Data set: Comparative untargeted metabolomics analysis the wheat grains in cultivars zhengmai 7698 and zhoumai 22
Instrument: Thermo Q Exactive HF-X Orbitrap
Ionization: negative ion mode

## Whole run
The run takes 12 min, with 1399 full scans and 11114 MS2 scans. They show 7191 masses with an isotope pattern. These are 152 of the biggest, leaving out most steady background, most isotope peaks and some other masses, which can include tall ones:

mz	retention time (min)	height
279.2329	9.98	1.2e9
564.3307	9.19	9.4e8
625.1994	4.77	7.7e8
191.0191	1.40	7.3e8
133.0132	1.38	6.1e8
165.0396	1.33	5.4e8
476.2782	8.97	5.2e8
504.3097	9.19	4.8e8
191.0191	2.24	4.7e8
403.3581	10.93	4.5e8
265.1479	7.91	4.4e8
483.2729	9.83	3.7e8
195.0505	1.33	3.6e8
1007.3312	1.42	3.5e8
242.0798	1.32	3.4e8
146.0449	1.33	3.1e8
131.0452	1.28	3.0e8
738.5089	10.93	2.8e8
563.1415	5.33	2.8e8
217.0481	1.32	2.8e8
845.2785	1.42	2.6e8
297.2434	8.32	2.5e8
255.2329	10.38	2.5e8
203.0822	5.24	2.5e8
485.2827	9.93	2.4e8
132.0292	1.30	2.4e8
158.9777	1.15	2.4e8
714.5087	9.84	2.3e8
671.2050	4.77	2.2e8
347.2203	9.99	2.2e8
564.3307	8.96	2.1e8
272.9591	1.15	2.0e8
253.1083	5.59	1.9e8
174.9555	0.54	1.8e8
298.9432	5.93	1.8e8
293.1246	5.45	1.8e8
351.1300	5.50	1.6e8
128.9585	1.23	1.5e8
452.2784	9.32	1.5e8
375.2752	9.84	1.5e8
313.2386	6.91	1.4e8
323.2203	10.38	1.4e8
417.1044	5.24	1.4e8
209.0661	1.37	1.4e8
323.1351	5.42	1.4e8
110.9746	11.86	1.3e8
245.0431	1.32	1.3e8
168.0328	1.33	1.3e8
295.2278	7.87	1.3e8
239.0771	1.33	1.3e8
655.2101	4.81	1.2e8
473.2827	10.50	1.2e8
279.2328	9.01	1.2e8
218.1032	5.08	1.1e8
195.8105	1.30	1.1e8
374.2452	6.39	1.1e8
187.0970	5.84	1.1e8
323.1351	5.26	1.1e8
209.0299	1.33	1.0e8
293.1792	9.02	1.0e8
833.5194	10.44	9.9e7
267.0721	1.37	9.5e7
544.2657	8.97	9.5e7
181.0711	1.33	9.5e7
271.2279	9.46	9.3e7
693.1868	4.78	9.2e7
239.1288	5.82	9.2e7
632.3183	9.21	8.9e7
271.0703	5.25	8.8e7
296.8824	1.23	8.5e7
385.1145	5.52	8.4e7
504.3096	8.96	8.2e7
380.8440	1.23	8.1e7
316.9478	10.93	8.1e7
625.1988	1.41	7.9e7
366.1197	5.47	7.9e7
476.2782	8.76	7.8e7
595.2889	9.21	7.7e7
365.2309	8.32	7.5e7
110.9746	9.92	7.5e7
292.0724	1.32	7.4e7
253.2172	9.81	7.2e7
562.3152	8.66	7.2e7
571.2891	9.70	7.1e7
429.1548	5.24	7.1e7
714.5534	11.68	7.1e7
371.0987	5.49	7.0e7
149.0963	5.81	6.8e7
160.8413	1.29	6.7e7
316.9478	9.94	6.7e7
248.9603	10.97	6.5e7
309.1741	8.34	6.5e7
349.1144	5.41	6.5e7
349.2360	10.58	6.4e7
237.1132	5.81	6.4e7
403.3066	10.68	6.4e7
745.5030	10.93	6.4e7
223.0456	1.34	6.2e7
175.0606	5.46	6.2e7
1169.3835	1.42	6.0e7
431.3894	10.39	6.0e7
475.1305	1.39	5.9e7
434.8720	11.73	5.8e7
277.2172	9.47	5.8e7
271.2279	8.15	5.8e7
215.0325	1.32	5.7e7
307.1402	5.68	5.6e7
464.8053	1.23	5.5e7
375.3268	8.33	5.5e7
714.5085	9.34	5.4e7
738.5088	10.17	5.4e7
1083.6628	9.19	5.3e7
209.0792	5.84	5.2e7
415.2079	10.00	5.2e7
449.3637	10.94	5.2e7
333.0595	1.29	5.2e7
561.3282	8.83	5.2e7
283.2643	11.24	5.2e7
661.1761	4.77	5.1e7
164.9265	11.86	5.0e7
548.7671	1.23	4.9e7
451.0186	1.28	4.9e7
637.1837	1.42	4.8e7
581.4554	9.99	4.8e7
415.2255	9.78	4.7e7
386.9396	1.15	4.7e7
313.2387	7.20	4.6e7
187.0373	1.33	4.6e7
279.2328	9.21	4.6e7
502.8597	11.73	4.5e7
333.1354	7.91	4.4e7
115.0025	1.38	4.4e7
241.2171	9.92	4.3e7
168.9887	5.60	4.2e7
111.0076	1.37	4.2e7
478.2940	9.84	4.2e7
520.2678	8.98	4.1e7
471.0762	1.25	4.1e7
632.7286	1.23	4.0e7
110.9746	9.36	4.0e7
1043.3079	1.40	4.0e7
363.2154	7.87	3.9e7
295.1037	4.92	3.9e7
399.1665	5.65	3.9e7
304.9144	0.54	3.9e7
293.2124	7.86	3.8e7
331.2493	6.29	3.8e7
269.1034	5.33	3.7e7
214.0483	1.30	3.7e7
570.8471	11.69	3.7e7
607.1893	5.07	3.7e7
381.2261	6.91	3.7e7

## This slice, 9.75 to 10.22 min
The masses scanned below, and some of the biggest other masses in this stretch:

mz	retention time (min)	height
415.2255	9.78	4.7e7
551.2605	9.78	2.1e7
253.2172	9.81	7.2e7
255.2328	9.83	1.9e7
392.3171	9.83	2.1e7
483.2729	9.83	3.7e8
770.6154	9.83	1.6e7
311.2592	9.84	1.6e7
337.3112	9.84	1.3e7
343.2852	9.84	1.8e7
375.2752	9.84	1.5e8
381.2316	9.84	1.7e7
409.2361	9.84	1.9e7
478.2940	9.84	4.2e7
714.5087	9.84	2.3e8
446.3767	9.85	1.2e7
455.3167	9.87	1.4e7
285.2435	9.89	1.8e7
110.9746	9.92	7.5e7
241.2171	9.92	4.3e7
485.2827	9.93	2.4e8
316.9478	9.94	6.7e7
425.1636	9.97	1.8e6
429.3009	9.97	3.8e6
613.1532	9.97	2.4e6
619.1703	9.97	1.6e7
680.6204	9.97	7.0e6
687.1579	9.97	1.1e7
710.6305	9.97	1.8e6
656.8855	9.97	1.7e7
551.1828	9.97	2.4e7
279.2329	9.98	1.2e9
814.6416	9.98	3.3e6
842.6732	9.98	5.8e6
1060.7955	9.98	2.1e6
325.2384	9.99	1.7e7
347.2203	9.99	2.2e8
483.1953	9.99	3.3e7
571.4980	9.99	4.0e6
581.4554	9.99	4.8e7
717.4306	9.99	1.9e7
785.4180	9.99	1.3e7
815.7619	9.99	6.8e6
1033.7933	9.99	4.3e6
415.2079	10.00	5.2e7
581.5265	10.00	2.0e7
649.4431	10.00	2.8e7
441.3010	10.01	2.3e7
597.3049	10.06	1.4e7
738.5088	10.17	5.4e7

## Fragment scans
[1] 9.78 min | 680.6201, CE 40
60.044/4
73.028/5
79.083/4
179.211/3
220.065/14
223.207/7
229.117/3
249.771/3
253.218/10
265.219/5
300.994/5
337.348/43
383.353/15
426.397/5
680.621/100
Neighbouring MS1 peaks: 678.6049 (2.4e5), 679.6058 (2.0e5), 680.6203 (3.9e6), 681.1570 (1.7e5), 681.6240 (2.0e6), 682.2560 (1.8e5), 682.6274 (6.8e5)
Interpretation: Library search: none. No formula scored well.

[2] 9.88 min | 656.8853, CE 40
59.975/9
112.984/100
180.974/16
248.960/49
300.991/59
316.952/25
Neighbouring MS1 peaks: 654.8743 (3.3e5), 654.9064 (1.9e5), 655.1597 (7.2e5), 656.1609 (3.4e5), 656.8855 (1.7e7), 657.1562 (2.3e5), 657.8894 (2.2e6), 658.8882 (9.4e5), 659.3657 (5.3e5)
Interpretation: Reads as inorganic or metal-containing ion.

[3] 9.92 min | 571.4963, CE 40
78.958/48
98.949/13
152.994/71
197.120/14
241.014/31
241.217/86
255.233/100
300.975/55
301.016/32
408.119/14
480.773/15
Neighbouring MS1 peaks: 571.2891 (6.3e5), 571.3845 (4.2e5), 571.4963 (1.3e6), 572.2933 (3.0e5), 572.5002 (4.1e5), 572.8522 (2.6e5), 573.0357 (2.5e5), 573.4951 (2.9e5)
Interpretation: Ion formula probably C34H68ClN2O2-. Another ion of the same compound would help confirm this.

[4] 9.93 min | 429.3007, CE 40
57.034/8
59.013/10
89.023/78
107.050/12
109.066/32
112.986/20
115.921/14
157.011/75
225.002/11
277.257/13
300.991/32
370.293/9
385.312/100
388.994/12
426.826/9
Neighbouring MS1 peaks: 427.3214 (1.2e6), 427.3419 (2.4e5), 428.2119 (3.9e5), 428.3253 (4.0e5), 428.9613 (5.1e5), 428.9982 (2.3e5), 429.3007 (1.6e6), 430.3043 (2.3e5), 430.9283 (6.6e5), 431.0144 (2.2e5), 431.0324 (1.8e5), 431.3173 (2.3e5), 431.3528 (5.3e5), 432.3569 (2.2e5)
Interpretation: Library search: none. No formula scored well.

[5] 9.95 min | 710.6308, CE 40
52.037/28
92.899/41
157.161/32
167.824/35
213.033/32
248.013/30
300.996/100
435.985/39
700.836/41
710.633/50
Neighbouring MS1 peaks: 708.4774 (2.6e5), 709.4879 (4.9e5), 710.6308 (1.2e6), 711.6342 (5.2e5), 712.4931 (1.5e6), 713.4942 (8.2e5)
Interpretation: Ion formula probably C43H84NO6-. Another ion of the same compound would help confirm this. Much of the strong signal is not assigned to this ion.

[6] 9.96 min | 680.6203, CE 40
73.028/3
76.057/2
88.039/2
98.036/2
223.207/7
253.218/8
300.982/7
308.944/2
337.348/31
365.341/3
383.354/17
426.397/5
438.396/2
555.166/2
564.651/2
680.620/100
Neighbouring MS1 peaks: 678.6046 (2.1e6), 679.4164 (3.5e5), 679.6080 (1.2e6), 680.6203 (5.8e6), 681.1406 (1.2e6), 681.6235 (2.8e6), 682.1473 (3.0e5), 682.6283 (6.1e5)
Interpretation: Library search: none. No formula scored well.

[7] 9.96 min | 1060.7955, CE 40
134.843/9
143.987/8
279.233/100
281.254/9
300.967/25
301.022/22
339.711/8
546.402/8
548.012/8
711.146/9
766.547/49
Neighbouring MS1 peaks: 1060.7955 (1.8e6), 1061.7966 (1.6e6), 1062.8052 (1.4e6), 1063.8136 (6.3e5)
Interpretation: Ion formula probably C62H111NO10P-.

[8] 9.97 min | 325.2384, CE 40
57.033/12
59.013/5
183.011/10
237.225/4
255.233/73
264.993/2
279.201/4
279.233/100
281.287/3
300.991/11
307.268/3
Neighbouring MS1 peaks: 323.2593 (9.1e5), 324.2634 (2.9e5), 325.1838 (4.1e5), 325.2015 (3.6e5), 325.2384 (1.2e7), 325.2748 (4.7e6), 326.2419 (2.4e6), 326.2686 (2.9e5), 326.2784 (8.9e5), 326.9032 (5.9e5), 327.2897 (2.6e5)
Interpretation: Ion formula probably C19H33O4-.

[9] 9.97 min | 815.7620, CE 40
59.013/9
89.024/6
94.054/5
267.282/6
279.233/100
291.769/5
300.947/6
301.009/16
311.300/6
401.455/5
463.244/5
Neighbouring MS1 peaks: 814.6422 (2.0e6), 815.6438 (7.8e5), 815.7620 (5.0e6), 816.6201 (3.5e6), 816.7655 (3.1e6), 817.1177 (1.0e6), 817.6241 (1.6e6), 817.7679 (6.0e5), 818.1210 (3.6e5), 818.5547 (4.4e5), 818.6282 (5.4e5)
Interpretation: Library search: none. No formula scored well.

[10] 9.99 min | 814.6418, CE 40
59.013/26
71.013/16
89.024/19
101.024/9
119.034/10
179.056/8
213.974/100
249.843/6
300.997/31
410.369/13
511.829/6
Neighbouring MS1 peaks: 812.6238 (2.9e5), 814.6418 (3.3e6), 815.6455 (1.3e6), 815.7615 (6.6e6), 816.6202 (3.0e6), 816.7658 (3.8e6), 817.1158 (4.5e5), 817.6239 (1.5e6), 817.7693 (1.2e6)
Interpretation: Tentatively the lipid HexCer 40:1;O4 (C46H89NO10, [M-H]-).

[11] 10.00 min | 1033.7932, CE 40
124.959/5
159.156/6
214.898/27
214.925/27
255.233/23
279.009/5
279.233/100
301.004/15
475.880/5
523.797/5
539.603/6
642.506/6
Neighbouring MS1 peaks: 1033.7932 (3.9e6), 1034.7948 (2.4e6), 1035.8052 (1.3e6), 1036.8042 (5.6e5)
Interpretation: Ion formula probably C61H109O12-.

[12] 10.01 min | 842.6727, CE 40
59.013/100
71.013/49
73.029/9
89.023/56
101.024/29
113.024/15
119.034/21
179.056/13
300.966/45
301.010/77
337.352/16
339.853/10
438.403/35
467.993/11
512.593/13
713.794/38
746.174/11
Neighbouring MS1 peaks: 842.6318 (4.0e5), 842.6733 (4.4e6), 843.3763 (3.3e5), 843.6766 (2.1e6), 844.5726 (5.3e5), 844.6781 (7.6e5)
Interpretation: Fragments: 119.034 C4H7O4-, 113.024 C5H5O3-, 101.024 C4H5O3-, 89.023 C3H5O3-, 71.013 C3H3O2-, 59.013 C2H3O2-. C48H92NO10-; most likely C48H93NO10 as [M-H]-. No structure assigned.

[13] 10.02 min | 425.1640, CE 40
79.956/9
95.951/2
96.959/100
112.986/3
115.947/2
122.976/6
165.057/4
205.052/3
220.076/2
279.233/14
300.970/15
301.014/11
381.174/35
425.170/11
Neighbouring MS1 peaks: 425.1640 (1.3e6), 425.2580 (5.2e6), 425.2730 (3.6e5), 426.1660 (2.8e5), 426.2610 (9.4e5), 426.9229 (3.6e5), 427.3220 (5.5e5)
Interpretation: Ion formula probably C21H29O7S-. The spectrum may be mixed.

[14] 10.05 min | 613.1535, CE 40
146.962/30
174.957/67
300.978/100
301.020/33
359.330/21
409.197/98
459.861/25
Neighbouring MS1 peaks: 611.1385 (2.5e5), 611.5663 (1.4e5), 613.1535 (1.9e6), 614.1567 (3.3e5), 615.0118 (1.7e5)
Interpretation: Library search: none. Tentative formulas, best first: C17H35N4O16P2-, score 0.59.

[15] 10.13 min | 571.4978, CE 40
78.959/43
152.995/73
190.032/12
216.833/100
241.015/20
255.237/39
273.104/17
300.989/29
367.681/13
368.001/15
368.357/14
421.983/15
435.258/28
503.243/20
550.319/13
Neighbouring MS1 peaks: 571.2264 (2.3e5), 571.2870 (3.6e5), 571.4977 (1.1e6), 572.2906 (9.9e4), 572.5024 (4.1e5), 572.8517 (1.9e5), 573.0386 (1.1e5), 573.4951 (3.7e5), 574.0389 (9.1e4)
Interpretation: Composition C34H68ClN2O2-; not identified further. Another ion of the same compound would help confirm this. Much of the strong signal is not assigned to this ion.

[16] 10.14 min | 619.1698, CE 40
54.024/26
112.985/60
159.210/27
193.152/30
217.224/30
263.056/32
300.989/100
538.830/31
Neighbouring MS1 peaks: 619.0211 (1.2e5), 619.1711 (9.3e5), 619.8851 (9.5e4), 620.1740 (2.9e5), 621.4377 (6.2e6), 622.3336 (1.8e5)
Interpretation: Tentatively CCOC(=O)C(N)Cc1ccc(-c2cc(OC(c3ccc(Cl)cc3-n3ccc(C)n3)C(F)(F)F)nc(N)n2)cc1 (C27H26ClF3N6O3, [M+HCOO]-).

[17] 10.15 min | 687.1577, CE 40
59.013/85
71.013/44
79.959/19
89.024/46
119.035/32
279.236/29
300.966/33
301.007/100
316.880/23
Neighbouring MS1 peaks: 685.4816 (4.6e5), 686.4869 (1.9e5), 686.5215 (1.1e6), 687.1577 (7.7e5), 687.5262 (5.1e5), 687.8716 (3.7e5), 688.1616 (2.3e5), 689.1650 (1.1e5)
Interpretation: Appears at about the same time as scan 16, and the two masses fit one molecule, C27H26ClF3N6O3, as [M+HCOO]- there and [M+HCOO+HCOONa]- here. From this scan alone: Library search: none. No formula scored well. The spectrum may be mixed.

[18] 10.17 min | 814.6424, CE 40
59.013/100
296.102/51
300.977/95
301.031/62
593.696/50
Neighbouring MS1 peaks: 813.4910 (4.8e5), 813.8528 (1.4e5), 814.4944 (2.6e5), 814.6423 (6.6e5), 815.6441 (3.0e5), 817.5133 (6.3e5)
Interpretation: Ion formula probably C46H88NO10-.

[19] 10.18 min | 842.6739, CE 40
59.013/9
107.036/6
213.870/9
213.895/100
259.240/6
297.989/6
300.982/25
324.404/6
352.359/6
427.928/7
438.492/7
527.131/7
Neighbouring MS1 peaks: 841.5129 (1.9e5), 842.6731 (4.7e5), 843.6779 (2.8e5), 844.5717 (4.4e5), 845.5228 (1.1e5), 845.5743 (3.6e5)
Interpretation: Ion formula probably C48H92NO10-. Much of the strong signal is not assigned to this ion.

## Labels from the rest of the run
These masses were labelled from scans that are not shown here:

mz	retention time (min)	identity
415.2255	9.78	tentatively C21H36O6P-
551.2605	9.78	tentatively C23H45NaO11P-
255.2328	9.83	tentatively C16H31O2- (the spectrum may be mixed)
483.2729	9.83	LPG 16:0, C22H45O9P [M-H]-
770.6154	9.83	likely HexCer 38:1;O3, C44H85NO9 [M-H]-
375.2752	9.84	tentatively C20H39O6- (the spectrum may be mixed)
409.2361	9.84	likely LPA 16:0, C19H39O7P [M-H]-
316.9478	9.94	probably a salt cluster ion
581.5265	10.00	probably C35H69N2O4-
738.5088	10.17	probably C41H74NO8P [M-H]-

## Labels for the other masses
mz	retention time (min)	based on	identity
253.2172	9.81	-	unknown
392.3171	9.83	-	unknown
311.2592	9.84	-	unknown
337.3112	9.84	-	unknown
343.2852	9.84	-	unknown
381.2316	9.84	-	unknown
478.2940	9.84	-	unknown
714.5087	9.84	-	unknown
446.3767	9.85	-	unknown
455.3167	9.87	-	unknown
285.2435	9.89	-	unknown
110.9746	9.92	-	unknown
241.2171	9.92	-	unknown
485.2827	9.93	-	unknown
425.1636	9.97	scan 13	tentatively C21H29O7S- (the spectrum may be mixed)
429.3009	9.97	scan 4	unknown
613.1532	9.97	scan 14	unknown
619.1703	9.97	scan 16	tentatively CCOC(=O)C(N)Cc1ccc(-c2cc(OC(c3ccc(Cl)cc3-n3ccc(C)n3)C(F)(F)F)nc(N)n2)cc1, C27H26ClF3N6O3 [M+HCOO]-
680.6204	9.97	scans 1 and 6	unknown
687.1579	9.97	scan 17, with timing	probably [M+HCOO+HCOONa]- of the molecule that gives 619.1703 (C27H26ClF3N6O3)
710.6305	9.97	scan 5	tentatively C43H84NO6- (the spectrum may be mixed)
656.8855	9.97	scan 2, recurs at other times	probably an inorganic or metal-containing ion (perhaps background, or a peak's tail)
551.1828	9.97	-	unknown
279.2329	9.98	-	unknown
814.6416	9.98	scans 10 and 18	tentatively HexCer 40:1;O4, C46H89NO10 [M-H]-
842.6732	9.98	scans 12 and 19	probably C48H93NO10 [M-H]-
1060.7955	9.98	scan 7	tentatively C62H111NO10P-
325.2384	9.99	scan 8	tentatively C19H33O4-
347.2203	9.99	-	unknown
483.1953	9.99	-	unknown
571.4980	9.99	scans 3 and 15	tentatively C34H68ClN2O2-
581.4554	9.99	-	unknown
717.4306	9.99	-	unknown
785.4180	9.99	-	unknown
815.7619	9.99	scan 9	unknown
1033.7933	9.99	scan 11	tentatively C61H109O12-
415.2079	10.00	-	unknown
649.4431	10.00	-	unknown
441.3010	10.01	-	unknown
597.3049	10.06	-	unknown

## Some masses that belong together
- At 9.97 min, 2 masses probably come from one molecule, tentatively CCOC(=O)C(N)Cc1ccc(-c2cc(OC(c3ccc(Cl)cc3-n3ccc(C)n3)C(F)(F)F)nc(N)n2)cc1 (C27H26ClF3N6O3): 619.1703 [M+HCOO]- and 687.1579 [M+HCOO+HCOONa]-.